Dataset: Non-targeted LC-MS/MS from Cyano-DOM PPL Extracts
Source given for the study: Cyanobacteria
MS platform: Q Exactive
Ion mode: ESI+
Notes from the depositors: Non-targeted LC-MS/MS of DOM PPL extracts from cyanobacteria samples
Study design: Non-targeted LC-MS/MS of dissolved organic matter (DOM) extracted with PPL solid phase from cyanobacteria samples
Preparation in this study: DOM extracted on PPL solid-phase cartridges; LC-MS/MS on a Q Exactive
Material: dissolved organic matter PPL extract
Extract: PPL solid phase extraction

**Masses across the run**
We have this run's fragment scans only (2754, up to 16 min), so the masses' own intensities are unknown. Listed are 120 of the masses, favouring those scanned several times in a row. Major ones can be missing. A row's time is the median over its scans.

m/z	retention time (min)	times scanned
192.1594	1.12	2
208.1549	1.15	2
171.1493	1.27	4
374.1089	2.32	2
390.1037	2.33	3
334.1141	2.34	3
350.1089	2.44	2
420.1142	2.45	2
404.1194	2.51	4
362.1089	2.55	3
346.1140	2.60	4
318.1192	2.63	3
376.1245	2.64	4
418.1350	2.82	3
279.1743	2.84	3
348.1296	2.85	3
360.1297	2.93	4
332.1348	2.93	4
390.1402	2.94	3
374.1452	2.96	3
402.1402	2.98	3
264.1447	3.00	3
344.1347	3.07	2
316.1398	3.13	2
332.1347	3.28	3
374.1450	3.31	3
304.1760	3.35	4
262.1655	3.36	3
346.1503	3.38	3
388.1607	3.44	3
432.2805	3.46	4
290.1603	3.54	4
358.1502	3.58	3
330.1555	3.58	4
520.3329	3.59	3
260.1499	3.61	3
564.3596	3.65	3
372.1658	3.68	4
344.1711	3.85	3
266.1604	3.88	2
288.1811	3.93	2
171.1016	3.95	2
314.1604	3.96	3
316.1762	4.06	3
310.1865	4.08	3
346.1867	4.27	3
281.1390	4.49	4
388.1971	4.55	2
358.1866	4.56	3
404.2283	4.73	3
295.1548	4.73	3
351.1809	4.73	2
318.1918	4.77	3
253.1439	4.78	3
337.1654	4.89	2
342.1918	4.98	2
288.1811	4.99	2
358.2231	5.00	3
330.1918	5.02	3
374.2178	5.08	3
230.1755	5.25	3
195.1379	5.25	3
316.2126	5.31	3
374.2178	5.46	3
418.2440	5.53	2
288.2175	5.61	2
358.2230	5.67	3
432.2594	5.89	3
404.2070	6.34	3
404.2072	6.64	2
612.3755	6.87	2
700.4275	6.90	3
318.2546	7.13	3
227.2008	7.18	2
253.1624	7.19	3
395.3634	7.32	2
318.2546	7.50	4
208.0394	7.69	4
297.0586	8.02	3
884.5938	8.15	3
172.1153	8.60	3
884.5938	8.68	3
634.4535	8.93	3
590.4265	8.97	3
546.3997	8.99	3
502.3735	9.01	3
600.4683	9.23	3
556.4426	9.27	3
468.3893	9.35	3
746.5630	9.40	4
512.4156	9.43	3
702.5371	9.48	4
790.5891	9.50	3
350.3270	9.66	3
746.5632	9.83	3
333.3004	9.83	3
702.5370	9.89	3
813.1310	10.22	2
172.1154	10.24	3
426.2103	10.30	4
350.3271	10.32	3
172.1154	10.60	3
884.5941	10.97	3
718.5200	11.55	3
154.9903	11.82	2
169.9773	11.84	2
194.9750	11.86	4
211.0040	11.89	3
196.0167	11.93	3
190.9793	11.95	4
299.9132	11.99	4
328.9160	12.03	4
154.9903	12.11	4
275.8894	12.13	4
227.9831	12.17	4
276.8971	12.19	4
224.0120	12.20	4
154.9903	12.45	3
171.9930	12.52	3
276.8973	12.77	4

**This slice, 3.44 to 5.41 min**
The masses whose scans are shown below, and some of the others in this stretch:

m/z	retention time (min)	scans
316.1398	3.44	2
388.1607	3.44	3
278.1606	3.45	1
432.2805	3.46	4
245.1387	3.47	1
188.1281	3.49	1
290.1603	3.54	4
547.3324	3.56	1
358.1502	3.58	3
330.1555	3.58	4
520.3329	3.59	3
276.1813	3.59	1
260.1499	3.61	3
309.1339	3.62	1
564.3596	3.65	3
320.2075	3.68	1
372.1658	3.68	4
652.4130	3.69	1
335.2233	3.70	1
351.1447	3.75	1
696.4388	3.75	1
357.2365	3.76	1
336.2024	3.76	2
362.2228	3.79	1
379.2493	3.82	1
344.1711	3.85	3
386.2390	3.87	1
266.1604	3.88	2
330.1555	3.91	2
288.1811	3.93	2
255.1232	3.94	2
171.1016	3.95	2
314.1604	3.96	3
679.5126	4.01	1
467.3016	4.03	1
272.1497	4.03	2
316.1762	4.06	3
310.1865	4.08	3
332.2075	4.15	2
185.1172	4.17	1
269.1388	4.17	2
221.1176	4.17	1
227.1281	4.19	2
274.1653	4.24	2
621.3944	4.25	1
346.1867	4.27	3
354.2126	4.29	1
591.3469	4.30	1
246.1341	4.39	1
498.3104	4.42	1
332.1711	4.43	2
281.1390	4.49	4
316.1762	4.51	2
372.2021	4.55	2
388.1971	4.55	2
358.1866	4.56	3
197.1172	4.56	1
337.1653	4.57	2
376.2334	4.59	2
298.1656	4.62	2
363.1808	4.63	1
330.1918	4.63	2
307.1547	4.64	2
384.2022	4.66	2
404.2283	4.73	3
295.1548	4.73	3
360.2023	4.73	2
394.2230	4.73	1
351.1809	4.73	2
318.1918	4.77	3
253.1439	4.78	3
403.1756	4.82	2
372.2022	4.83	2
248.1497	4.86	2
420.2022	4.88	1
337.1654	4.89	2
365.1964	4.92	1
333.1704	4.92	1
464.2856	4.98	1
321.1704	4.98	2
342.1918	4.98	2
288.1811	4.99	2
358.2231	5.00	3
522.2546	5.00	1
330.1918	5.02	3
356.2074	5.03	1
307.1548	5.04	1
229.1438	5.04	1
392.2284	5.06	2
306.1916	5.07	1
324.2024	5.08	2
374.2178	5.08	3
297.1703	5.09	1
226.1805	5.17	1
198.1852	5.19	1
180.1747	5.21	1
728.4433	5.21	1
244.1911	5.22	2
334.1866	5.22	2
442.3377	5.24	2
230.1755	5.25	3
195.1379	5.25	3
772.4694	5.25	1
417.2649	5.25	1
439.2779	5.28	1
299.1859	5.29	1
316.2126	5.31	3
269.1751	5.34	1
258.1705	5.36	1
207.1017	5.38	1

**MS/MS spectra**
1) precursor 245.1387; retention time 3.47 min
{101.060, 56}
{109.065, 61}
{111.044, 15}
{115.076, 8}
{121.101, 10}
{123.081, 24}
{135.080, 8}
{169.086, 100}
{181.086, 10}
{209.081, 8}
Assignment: Formula candidates: C12H21O5+ 0.65. If right, neutral C12H20O5, [M+H]+. Under C12H21O5+: peaks explained: 181.086 C10H13O3+, 169.086 C9H13O3+, 135.080 C9H11O+, 123.081 C8H11O+, 121.101 C9H13+, 115.076 C6H11O2+, 111.044 C6H7O2+, 109.065 C7H9O+, 101.060 C5H9O2+. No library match.

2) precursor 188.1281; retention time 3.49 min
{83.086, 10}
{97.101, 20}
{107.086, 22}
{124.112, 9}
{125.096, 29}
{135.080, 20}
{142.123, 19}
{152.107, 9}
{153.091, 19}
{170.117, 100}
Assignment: [M+H]+ of C9H17NO3; best candidate, uncertain: 9-amino-9-oxononanoic acid, NC(=O)CCCCCCCC(=O)O. Likely class: Fatty Acyls.
Peak formulas, by exact mass: 83.086 C6H11+; 97.101 C7H13+ (C2H5NO3 lost); 107.086 C8H11+; 124.112 C8H14N+ (CH2O2 + H2O lost); 125.096 C8H13O+ (CH5NO2 lost); 135.080 C9H11O+ (2 H2O + NH3 lost); 142.123 C8H16NO+ (CH2O2 lost); 152.107 C9H14NO+ (2 H2O lost); 153.091 C9H13O2+ (H2O + NH3 lost); 170.117 C9H16NO2+ (H2O lost)
Candidates for C9H17NO3 [M+H]+, with the chance of each: 0.53 9-amino-9-oxononanoic acid, NC(=O)CCCCCCCC(=O)O; 0.07 8-amino-7-oxononanoic acid, CC(N)C(=O)CCCCCC(=O)O; 0.05 8-amino-2-methyl-8-oxooctanoic acid, CC(CCCCCC(N)=O)C(=O)O; 0.35 none of these

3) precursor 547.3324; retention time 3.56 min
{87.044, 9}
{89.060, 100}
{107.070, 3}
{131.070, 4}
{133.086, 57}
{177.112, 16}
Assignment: [M+H]+ of C24H50O13, probably dodecaethylene glycol, OCCOCCOCCOCCOCCOCCOCCOCCOCCOCCOCCOCCO. Likely class: Organooxygen compounds.
Peak formulas, by exact mass: 87.044 C4H7O2+; 89.060 C4H9O2+; 131.070 C6H11O3+; 133.086 C6H13O3+; 177.112 C8H17O4+
Candidates for C24H50O13 [M+H]+, with the chance of each: 0.84 dodecaethylene glycol, OCCOCCOCCOCCOCCOCCOCCOCCOCCOCCOCCOCCO; 0.16 none of these

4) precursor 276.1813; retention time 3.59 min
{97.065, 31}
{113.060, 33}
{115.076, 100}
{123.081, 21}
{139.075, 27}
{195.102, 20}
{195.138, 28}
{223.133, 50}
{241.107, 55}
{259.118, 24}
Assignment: C13H26NO5+; most likely C13H22O5 as [M+NH4]+. No structure assigned.
Peak formulas, by exact mass: 97.065 C6H9O+; 113.060 C6H9O2+; 115.076 C6H11O2+; 123.081 C8H11O+; 139.075 C8H11O2+; 195.102 C11H15O3+; 195.138 C12H19O2+; 223.133 C13H19O3+ (2 H2O + NH3 lost)

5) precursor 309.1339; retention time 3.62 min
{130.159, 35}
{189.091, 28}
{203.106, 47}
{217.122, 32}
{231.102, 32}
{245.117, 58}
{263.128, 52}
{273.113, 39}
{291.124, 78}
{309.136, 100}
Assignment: C16H21O6+; most likely C16H20O6 as [M+H]+. No structure assigned.
Peak formulas, by exact mass: 189.091 C12H13O2+; 203.106 C13H15O2+; 217.122 C14H17O2+ (C2H4O4 lost); 231.102 C14H15O3+ (C2H6O3 lost); 245.117 C15H17O3+ (CH2O2 + H2O lost); 263.128 C15H19O4+ (CH2O2 lost); 273.113 C16H17O4+ (2 H2O lost); 291.124 C16H19O5+ (H2O lost); 309.136 C16H21O6+ precursor

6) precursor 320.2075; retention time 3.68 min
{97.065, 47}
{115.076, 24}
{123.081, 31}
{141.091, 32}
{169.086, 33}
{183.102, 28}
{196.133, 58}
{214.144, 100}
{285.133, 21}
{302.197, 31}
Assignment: Ion formula probably C15H30NO6+. Another ion of the same compound would help confirm this.
Peak formulas, by exact mass: 97.065 C6H9O+; 115.076 C6H11O2+; 123.081 C8H11O+; 141.091 C8H13O2+; 169.086 C9H13O3+; 214.144 C11H20NO3+; 302.197 C15H28NO5+ (H2O lost)

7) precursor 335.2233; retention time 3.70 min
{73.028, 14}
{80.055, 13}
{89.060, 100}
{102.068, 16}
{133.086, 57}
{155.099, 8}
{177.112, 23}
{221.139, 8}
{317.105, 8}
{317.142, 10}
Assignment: C20H31O4+; most likely C20H30O4 as [M+H]+. No structure assigned.
Peak formulas, by exact mass: 73.028 C3H5O2+
Candidates for C20H30O4 [M+H]+, with the chance of each: 0.27 Prostaglandin J2, CCCCCC(O)C=CC1C(=O)C=CC1CC=CCCCC(=O)O; 0.73 none of these

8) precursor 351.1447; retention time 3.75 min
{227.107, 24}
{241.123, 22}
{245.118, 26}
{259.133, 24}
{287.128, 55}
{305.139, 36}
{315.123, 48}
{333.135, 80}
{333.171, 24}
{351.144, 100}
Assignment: C18H23O7+; most likely C18H22O7 as [M+H]+. No structure assigned.
Peak formulas, by exact mass: 227.107 C15H15O2+; 241.123 C16H17O2+; 245.118 C15H17O3+; 259.133 C16H19O3+ (C2H4O4 lost); 287.128 C17H19O4+ (CH2O2 + H2O lost); 305.139 C17H21O5+ (CH2O2 lost); 315.123 C18H19O5+ (2 H2O lost); 333.135 C18H21O6+ (H2O lost); 351.144 C18H23O7+ precursor
Candidates for C18H22O7 [M+H]+, with the chance of each: 0.08 CC1C(=O)OC2CC34C5CC(C(C)(C)C)C3C(=O)OC4(C(=O)O5)C21O; 0.04 CCc1oc(=O)cc2c1CC1OC(=O)C3(C)C(O)C(O)C(O)C2(C)C13; 0.88 none of these

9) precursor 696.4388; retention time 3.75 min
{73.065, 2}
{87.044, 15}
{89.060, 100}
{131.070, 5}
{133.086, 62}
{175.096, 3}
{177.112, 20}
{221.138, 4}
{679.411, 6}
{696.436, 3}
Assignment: [M+NH4]+ of C30H62O16, probably HO-PEG15-OH, OCCOCCOCCOCCOCCOCCOCCOCCOCCOCCOCCOCCOCCOCCOCCO. Likely class: Organooxygen compounds.
Peak formulas, by exact mass: 87.044 C4H7O2+; 89.060 C4H9O2+; 131.070 C6H11O3+; 133.086 C6H13O3+; 177.112 C8H17O4+; 679.411 C30H63O16+ (NH3 lost); 696.436 C30H66NO16+ precursor
Candidates for C30H62O16 [M+NH4]+, with the chance of each: 0.89 HO-PEG15-OH, OCCOCCOCCOCCOCCOCCOCCOCCOCCOCCOCCOCCOCCOCCOCCO; 0.11 none of these

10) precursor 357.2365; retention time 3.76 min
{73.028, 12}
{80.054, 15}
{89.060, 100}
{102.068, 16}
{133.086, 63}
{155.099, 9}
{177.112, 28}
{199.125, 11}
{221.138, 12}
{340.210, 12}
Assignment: Mass differences fit NH3 to 340.210. Formula candidates: C18H33N2O5+ 0.57. If right, neutral C18H32N2O5, [M+H]+. Under C18H33N2O5+: peaks explained: 340.210 C18H30NO5+, 73.028 C3H5O2+. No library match.

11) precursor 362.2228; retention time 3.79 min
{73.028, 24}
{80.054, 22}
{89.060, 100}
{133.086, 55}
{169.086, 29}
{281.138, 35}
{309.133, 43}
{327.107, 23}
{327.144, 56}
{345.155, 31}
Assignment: Fragments with one fitting formula: 89.060 C4H9O2+, 73.028 C3H5O2+. Often a marker: 89.060 (polyethylene glycol unit); isomers are possible. Formula: undetermined. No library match.

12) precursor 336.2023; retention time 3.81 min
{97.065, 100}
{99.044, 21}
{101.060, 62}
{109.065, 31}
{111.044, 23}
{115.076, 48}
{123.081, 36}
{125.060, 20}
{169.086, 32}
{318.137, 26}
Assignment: C15H30NO7+; most likely C15H26O7 as [M+NH4]+. No structure assigned. A better scan would help confirm this.
Peak formulas, by exact mass: 97.065 C6H9O+; 99.044 C5H7O2+; 101.060 C5H9O2+; 109.065 C7H9O+; 111.044 C6H7O2+; 115.076 C6H11O2+; 123.081 C8H11O+; 125.060 C7H9O2+; 169.086 C9H13O3+

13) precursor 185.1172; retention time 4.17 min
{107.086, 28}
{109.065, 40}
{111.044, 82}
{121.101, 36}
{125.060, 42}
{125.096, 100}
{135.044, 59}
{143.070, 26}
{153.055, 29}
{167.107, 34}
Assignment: C10H17O3+; most likely C10H16O3 as [M+H]+. No structure assigned.
Peak formulas, by exact mass: 107.086 C8H11+ (C2H6O3 lost); 109.065 C7H9O+ (C3H8O2 lost); 111.044 C6H7O2+ (C4H10O lost); 121.101 C9H13+ (CH2O2 + H2O lost); 125.060 C7H9O2+ (C3H8O lost); 125.096 C8H13O+ (C2H4O2 lost); 143.070 C7H11O3+ (C3H6 lost); 167.107 C10H15O2+ (H2O lost)

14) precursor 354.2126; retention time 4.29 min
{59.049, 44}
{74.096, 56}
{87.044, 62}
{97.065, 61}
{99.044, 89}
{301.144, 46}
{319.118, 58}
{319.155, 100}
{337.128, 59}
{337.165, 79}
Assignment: Composition C15H32NO8+; not identified further. Much of the strong signal is not assigned to this ion.

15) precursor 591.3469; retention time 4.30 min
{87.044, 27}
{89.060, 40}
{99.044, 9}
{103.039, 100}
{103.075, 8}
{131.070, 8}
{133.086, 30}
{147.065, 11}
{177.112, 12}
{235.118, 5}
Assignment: Fragments with one fitting formula: 103.039 C4H7O3+, 89.060 C4H9O2+, 87.044 C4H7O2+. Often a marker: 89.060 (polyethylene glycol unit); isomers are possible. Formula: undetermined. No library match.

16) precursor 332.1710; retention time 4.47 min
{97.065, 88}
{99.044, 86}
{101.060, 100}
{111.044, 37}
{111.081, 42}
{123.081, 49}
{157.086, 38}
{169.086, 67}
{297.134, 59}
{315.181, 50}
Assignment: C15H26NO7+; most likely C15H22O7 as [M+NH4]+. No structure assigned.
Peak formulas, by exact mass: 97.065 C6H9O+; 99.044 C5H7O2+; 101.060 C5H9O2+; 111.044 C6H7O2+; 111.081 C7H11O+; 123.081 C8H11O+; 157.086 C8H13O3+; 169.086 C9H13O3+; 297.134 C15H21O6+ (H2O + NH3 lost)

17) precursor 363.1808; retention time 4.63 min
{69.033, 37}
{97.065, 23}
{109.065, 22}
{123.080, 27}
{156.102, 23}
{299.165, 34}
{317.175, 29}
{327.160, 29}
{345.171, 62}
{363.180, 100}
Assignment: C20H27O6+; most likely C20H26O6 as [M+H]+. No structure assigned.
Peak formulas, by exact mass: 69.033 C4H5O+; 97.065 C6H9O+; 109.065 C7H9O+; 123.080 C8H11O+; 299.165 C19H23O3+ (CH2O2 + H2O lost); 317.175 C19H25O4+ (CH2O2 lost); 327.160 C20H23O4+ (2 H2O lost); 345.171 C20H25O5+ (H2O lost); 363.180 C20H27O6+ precursor

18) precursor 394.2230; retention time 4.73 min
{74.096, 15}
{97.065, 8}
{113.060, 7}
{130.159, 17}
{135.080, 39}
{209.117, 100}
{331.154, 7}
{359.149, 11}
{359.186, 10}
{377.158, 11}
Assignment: [M+NH4]+ of C21H28O6; probably Bisphenol A bis(2,3-dihydroxypropyl) ether, CC(C)(c1ccc(OCC(O)CO)cc1)c1ccc(OCC(O)CO)cc1 or a near isomer.
Peak formulas, by exact mass: 97.065 C6H9O+; 113.060 C6H9O2+; 135.080 C9H11O+; 209.117 C12H17O3+; 331.154 C19H23O5+; 359.186 C21H27O5+ (H2O + NH3 lost)
Candidates for C21H28O6 [M+NH4]+, with the chance of each: 0.24 Bisphenol A bis(2,3-dihydroxypropyl) ether, CC(C)(c1ccc(OCC(O)CO)cc1)c1ccc(OCC(O)CO)cc1; 0.76 none of these

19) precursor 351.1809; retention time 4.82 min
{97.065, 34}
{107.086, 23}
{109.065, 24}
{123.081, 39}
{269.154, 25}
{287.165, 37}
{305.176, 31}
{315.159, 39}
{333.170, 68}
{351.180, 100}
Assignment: C19H27O6+; most likely C19H26O6 as [M+H]+. No structure assigned.
Peak formulas, by exact mass: 97.065 C6H9O+; 107.086 C8H11+; 109.065 C7H9O+; 123.081 C8H11O+; 269.154 C18H21O2+; 287.165 C18H23O3+ (CH2O2 + H2O lost); 305.176 C18H25O4+ (CH2O2 lost); 315.159 C19H23O4+ (2 H2O lost); 333.170 C19H25O5+ (H2O lost); 351.180 C19H27O6+ precursor

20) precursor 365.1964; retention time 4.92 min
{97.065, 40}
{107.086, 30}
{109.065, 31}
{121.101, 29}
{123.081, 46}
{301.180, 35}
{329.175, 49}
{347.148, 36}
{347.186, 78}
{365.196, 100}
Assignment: Composition C20H29O6+; not identified further.
Peak formulas, by exact mass: 97.065 C6H9O+; 107.086 C8H11+; 109.065 C7H9O+; 121.101 C9H13+; 123.081 C8H11O+; 301.180 C19H25O3+ (CH2O2 + H2O lost); 329.175 C20H25O4+ (2 H2O lost); 347.186 C20H27O5+ (H2O lost); 365.196 C20H29O6+ precursor

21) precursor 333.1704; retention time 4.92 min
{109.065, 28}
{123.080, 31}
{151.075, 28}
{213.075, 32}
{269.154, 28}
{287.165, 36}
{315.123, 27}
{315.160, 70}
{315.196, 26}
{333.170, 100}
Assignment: Composition C19H25O5+; not identified further.
Peak formulas, by exact mass: 109.065 C7H9O+; 123.080 C8H11O+; 151.075 C9H11O2+; 213.075 C10H13O5+; 269.154 C18H21O2+ (CH2O2 + H2O lost); 287.165 C18H23O3+ (CH2O2 lost); 315.160 C19H23O4+ (H2O lost); 333.170 C19H25O5+ precursor

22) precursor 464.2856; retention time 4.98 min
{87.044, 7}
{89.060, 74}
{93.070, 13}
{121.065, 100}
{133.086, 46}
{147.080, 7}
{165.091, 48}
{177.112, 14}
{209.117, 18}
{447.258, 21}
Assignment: [M+NH4]+ of C22H38O9; best candidate, uncertain: OCCOCCOCCOCCOCCOCCOCCOCCOc1ccccc1. Likely class: Phenol ethers.
Peak formulas, by exact mass: 87.044 C4H7O2+; 89.060 C4H9O2+; 93.070 C7H9+; 121.065 C8H9O+; 133.086 C6H13O3+; 147.080 C10H11O+; 165.091 C10H13O2+; 177.112 C8H17O4+; 209.117 C12H17O3+; 447.258 C22H39O9+ (NH3 lost)
Candidates for C22H38O9 [M+NH4]+, with the chance of each: 0.68 OCCOCCOCCOCCOCCOCCOCCOCCOc1ccccc1; 0.32 none of these

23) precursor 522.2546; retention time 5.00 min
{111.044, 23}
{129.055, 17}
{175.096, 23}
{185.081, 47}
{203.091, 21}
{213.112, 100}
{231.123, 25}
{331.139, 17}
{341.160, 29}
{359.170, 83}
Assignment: Ion formula probably C23H40NO12+.
Peak formulas, by exact mass: 111.044 C6H7O2+; 129.055 C6H9O3+; 175.096 C8H15O4+; 185.081 C9H13O4+; 203.091 C9H15O5+; 213.112 C11H17O4+; 231.123 C11H19O5+; 331.139 C15H23O8+; 341.160 C17H25O7+; 359.170 C17H27O8+

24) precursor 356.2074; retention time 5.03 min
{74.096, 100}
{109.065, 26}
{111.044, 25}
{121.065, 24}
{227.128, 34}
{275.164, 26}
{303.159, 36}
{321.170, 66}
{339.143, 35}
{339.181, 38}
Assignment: Composition C18H30NO6+; not identified further.
Peak formulas, by exact mass: 109.065 C7H9O+; 111.044 C6H7O2+; 121.065 C8H9O+; 227.128 C12H19O4+; 275.164 C17H23O3+; 303.159 C18H23O4+ (2 H2O + NH3 lost); 321.170 C18H25O5+ (H2O + NH3 lost); 339.181 C18H27O6+ (NH3 lost)

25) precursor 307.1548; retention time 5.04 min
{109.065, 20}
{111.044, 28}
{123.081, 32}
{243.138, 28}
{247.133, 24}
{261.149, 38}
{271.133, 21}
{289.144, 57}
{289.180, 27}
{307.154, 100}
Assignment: Ion formula probably C15H24NaO5+.
Peak formulas, by exact mass: 109.065 C7H9O+; 111.044 C6H7O2+; 123.081 C8H11O+; 247.133 C15H19O3+; 307.154 C15H24NaO5+ precursor

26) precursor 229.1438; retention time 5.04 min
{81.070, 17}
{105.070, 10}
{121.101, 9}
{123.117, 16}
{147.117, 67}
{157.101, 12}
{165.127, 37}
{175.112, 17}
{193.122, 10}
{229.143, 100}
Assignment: C12H20O4, seen as [M+H]+: FA 12:2;O2. Belongs to fatty acid.
Peak formulas, by exact mass: 81.070 C6H9+; 105.070 C8H9+; 121.101 C9H13+; 123.117 C9H15+; 147.117 C11H15+; 157.101 C12H13+; 165.127 C11H17O+ (CH2O2 + H2O lost); 175.112 C12H15O+ (3 H2O lost); 193.122 C12H17O2+ (2 H2O lost); 229.143 C12H21O4+ precursor

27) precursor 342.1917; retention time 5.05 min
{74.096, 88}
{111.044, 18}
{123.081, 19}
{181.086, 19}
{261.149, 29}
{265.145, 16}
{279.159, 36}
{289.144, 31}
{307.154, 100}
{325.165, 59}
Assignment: Composition C17H28NO6+; not identified further.
Peak formulas, by exact mass: 111.044 C6H7O2+; 123.081 C8H11O+; 181.086 C10H13O3+; 261.149 C16H21O3+; 265.145 C15H21O4+ (C2H7NO2 lost); 279.159 C16H23O4+ (CH5NO2 lost); 289.144 C17H21O4+ (2 H2O + NH3 lost); 307.154 C17H23O5+ (H2O + NH3 lost); 325.165 C17H25O6+ (NH3 lost)

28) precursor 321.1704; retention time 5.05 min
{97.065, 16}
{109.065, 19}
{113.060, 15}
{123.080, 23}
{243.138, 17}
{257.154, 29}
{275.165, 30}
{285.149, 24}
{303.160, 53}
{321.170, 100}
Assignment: Composition C18H25O5+; not identified further.
Peak formulas, by exact mass: 97.065 C6H9O+; 109.065 C7H9O+; 113.060 C6H9O2+; 123.080 C8H11O+; 243.138 C16H19O2+ (C2H6O3 lost); 257.154 C17H21O2+ (CH2O2 + H2O lost); 275.165 C17H23O3+ (CH2O2 lost); 285.149 C18H21O3+ (2 H2O lost); 303.160 C18H23O4+ (H2O lost); 321.170 C18H25O5+ precursor

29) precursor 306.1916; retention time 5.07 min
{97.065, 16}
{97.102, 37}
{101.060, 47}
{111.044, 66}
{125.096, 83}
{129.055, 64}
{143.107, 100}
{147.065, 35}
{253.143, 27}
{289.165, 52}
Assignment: Composition C14H28NO6+; not identified further.
Peak formulas, by exact mass: 97.065 C6H9O+; 97.102 C7H13+; 101.060 C5H9O2+; 111.044 C6H7O2+; 125.096 C8H13O+; 129.055 C6H9O3+; 143.107 C8H15O2+; 147.065 C6H11O4+; 253.143 C14H21O4+ (2 H2O + NH3 lost); 289.165 C14H25O6+ (NH3 lost)

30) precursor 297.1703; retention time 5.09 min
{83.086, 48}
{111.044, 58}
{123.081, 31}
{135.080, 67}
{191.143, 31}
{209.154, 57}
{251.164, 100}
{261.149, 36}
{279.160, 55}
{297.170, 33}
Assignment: Composition C16H25O5+; not identified further.
Peak formulas, by exact mass: 83.086 C6H11+; 111.044 C6H7O2+; 123.081 C8H11O+; 135.080 C9H11O+; 191.143 C13H19O+; 209.154 C13H21O2+ (C3H4O3 lost); 251.164 C15H23O3+ (CH2O2 lost); 261.149 C16H21O3+ (2 H2O lost); 279.160 C16H23O4+ (H2O lost); 297.170 C16H25O5+ precursor

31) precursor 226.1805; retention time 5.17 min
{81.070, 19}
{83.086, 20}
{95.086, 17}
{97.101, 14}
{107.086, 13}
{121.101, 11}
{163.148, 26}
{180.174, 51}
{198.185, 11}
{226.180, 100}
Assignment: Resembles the [M+H-H2O]+ spectrum of FA 13:1;O2 (m/z 227.1642); the precursor differs by +HN -O. Ion formula C13H24NO2+. Reads as O replaced by NH (such as acid to amide). Treat the relationship as a lead only.
Peak formulas, by exact mass: 81.070 C6H9+; 83.086 C6H11+; 95.086 C7H11+; 97.101 C7H13+; 107.086 C8H11+; 121.101 C9H13+; 163.148 C12H19+ (CH5NO2 lost); 180.174 C12H22N+ (CH2O2 lost); 226.180 C13H24NO2+ precursor

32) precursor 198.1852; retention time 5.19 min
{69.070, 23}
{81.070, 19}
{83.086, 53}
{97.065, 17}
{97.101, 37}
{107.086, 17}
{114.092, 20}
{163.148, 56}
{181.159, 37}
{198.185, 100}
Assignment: Composition C12H24NO+; not identified further.
Peak formulas, by exact mass: 69.070 C5H9+; 81.070 C6H9+; 83.086 C6H11+; 97.065 C6H9O+; 97.101 C7H13+; 107.086 C8H11+; 114.092 C6H12NO+ (C6H12 lost); 163.148 C12H19+ (H2O + NH3 lost); 181.159 C12H21O+ (NH3 lost); 198.185 C12H24NO+ precursor

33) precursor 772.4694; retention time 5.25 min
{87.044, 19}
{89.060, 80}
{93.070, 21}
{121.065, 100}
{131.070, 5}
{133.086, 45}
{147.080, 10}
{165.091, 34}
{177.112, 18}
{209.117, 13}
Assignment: [M+NH4]+ of C36H66O16, probably OCCOCCOCCOCCOCCOCCOCCOCCOCCOCCOCCOCCOCCOCCOCCOc1ccccc1. Likely class: Phenol ethers.
Peak formulas, by exact mass: 87.044 C4H7O2+; 89.060 C4H9O2+; 93.070 C7H9+; 121.065 C8H9O+; 131.070 C6H11O3+; 133.086 C6H13O3+; 147.080 C10H11O+; 165.091 C10H13O2+; 177.112 C8H17O4+; 209.117 C12H17O3+
Candidates for C36H66O16 [M+NH4]+, with the chance of each: 0.72 OCCOCCOCCOCCOCCOCCOCCOCCOCCOCCOCCOCCOCCOCCOCCOc1ccccc1; 0.28 none of these

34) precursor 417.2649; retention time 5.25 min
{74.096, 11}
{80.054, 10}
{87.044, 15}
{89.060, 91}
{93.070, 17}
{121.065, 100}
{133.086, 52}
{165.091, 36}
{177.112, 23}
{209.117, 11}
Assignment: Fragments with one fitting formula: 93.070 C7H9+, 89.060 C4H9O2+, 87.044 C4H7O2+, 74.096 C4H12N+. Often a marker: 89.060 (polyethylene glycol unit); isomers are possible. Formula: undetermined. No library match.

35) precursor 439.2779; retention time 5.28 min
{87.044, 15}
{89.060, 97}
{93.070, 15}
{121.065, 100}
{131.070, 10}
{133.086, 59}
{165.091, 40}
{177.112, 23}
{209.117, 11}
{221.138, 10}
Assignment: Fragments with one fitting formula: 93.070 C7H9+, 89.060 C4H9O2+, 87.044 C4H7O2+. Often a marker: 89.060 (polyethylene glycol unit); isomers are possible. Formula: undetermined. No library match.

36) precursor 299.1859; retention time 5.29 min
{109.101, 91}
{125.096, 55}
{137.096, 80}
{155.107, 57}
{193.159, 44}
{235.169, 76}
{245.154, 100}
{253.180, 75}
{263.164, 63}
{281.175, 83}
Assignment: Composition C16H27O5+; not identified further.
Peak formulas, by exact mass: 109.101 C8H13+; 125.096 C8H13O+; 137.096 C9H13O+; 155.107 C9H15O2+; 193.159 C13H21O+; 235.169 C15H23O2+ (CH2O2 + H2O lost); 245.154 C16H21O2+ (3 H2O lost); 253.180 C15H25O3+ (CH2O2 lost); 263.164 C16H23O3+ (2 H2O lost); 281.175 C16H25O4+ (H2O lost)

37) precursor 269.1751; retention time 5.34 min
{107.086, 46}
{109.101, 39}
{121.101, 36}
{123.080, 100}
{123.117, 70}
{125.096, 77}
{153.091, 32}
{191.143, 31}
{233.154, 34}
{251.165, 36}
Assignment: Composition C15H25O4+; not identified further.
Peak formulas, by exact mass: 107.086 C8H11+; 109.101 C8H13+; 121.101 C9H13+; 123.080 C8H11O+; 123.117 C9H15+; 125.096 C8H13O+; 153.091 C9H13O2+; 191.143 C13H19O+ (C2H6O3 lost); 233.154 C15H21O2+ (2 H2O lost); 251.165 C15H23O3+ (H2O lost)

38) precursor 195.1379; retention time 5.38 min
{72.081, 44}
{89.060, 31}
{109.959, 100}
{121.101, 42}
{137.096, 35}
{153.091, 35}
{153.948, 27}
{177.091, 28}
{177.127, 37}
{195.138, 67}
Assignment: C12H19O2+; most likely C12H18O2 as [M+H]+. No structure assigned.
Peak formulas, by exact mass: 121.101 C9H13+ (C3H6O2 lost); 137.096 C9H13O+ (C3H6O lost); 153.091 C9H13O2+ (C3H6 lost); 177.127 C12H17O+ (H2O lost); 195.138 C12H19O2+ precursor

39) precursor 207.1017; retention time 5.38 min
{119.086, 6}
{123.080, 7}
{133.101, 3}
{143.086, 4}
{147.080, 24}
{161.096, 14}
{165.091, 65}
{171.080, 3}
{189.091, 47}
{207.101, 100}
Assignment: Level 3: related to the [M+H-H2O]+ ion of alpha-Cehc, Cc1c(C)c2c(c(C)c1O)CCC(C)(CCC(=O)O)O2, with -C4H6 (-54.0470 Da). That gives C12H15O3+. The scaffold is a hypothesis.
Peak formulas, by exact mass: 147.080 C10H11O+ (C2H4O2 lost); 161.096 C11H13O+ (CH2O2 lost); 165.091 C10H13O2+ (C2H2O lost); 171.080 C12H11O+ (2 H2O lost); 189.091 C12H13O2+ (H2O lost); 207.101 C12H15O3+ precursor

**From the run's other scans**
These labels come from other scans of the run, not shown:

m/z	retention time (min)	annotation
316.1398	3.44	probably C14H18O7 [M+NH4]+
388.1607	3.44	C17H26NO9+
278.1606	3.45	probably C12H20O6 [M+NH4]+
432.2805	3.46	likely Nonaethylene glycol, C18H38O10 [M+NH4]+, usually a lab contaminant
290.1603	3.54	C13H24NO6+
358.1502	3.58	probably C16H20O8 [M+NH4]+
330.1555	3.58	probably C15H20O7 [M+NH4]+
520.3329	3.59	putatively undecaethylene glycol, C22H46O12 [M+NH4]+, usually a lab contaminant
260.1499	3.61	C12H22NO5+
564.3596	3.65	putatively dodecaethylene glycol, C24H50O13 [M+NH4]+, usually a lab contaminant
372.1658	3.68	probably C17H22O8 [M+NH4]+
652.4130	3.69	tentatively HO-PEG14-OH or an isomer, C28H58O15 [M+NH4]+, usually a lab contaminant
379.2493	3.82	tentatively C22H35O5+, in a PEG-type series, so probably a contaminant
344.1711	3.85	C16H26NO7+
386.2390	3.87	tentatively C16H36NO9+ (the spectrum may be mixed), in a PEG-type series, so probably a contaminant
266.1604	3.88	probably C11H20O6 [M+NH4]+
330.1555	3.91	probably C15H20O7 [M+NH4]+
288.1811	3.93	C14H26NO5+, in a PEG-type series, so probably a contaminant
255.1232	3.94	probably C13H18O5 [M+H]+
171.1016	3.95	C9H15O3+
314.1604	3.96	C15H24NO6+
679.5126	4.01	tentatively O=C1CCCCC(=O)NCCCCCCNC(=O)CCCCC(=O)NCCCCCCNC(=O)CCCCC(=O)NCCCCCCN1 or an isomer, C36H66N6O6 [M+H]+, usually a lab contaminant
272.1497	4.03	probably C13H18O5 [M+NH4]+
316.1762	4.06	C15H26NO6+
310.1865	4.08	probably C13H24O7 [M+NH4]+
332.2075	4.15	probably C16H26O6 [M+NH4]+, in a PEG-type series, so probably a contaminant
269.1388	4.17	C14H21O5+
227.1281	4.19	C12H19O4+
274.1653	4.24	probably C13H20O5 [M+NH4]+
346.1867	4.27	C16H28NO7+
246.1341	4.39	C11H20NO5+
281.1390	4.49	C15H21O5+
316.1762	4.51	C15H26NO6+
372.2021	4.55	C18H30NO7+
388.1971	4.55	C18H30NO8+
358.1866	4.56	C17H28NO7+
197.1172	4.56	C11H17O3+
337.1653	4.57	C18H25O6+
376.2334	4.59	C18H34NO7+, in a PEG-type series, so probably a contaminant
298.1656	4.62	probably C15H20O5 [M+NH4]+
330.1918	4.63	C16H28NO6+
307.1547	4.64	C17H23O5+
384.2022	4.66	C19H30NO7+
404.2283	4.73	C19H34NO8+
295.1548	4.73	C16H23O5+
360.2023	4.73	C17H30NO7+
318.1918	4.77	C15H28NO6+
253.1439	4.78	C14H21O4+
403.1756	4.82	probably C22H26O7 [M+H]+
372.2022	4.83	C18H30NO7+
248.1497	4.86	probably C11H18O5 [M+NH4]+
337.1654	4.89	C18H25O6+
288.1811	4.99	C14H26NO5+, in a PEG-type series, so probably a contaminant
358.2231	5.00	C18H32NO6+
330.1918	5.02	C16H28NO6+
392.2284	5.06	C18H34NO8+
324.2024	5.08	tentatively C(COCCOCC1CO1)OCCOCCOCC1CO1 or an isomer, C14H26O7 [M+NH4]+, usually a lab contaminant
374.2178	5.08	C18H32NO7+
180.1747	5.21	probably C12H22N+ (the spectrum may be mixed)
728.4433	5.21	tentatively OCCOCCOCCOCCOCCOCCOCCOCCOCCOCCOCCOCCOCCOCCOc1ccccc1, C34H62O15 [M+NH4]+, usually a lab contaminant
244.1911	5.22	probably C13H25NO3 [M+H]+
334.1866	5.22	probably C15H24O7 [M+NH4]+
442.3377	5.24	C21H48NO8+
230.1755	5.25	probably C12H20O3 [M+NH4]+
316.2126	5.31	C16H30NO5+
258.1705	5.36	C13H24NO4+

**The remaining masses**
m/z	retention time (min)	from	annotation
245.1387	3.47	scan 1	unlabelled
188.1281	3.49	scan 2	tentatively 9-amino-9-oxononanoic acid, C9H17NO3 [M+H]+
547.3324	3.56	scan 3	likely dodecaethylene glycol, C24H50O13 [M+H]+, usually a lab contaminant
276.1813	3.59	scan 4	probably C13H22O5 [M+NH4]+
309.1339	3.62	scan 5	probably C16H20O6 [M+H]+
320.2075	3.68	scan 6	tentatively C15H30NO6+
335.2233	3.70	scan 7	probably C20H30O4 [M+H]+, in a PEG-type series, so probably a contaminant
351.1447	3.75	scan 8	probably C18H22O7 [M+H]+
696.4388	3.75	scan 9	likely HO-PEG15-OH, C30H62O16 [M+NH4]+, usually a lab contaminant
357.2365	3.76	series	probably a PEG-type polymer or detergent, in a series with steps of C2H4O
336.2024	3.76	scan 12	probably C15H26O7 [M+NH4]+
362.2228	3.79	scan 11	unlabelled
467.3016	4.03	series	probably a PEG-type polymer or detergent, in a series with steps of C2H4O
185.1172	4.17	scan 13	probably C10H16O3 [M+H]+
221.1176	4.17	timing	probably [M+H-2H2O]+ of the molecule that gives 274.1653 (C13H20O5)
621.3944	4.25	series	probably a PEG-type polymer or detergent, in a series with steps of C2H4O
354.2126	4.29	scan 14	probably C15H32NO8+ (the spectrum may be mixed)
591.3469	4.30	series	probably a PEG-type polymer or detergent, in a series with steps of C2H4O
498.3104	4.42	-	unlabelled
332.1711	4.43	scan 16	probably C15H22O7 [M+NH4]+
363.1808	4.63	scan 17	probably C20H26O6 [M+H]+
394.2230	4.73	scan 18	likely Bisphenol A bis(2,3-dihydroxypropyl) ether or an isomer, C21H28O6 [M+NH4]+, usually a lab contaminant
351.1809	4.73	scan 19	probably C19H26O6 [M+H]+
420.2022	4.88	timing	probably [M+NH4]+ of the molecule that gives 403.1756 (C22H26O7)
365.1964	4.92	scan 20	C20H29O6+
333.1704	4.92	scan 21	C19H25O5+
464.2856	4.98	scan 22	tentatively OCCOCCOCCOCCOCCOCCOCCOCCOc1ccccc1, C22H38O9 [M+NH4]+, usually a lab contaminant
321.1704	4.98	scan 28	C18H25O5+
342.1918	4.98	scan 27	C17H28NO6+
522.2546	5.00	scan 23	tentatively C23H40NO12+
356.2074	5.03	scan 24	C18H30NO6+
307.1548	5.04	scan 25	tentatively C15H24NaO5+
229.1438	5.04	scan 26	putatively FA 12:2;O2, C12H20O4 [M+H]+
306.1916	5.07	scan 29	C14H28NO6+
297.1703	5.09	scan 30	C16H25O5+
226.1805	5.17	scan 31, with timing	probably [M+H-H2O]+ of the molecule that gives 244.1911 (C13H25NO3)
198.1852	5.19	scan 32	C12H24NO+
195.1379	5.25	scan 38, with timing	probably [M+H-H2O]+ of the molecule that gives 230.1755 (C12H20O3)
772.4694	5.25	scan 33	likely OCCOCCOCCOCCOCCOCCOCCOCCOCCOCCOCCOCCOCCOCCOCCOc1ccccc1, C36H66O16 [M+NH4]+, usually a lab contaminant
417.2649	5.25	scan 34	unlabelled
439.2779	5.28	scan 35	unlabelled
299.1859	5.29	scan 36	C16H27O5+
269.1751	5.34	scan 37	C15H25O4+
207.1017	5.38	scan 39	C12H15O3+

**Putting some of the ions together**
- At 4.24 min, 2 masses probably come from one molecule, C13H20O5: 274.1653 [M+NH4]+ and 221.1176 [M+H-2H2O]+.
- At 4.82 min, 2 masses probably come from one molecule, C22H26O7: 403.1756 [M+H]+ and 420.2022 [M+NH4]+.
- At 5.22 min, 2 masses probably come from one molecule, C13H25NO3: 244.1911 [M+H]+ and 226.1805 [M+H-H2O]+.
- At 5.25 min, 2 masses probably come from one molecule, C12H20O3: 230.1755 [M+NH4]+ and 195.1379 [M+H-H2O]+.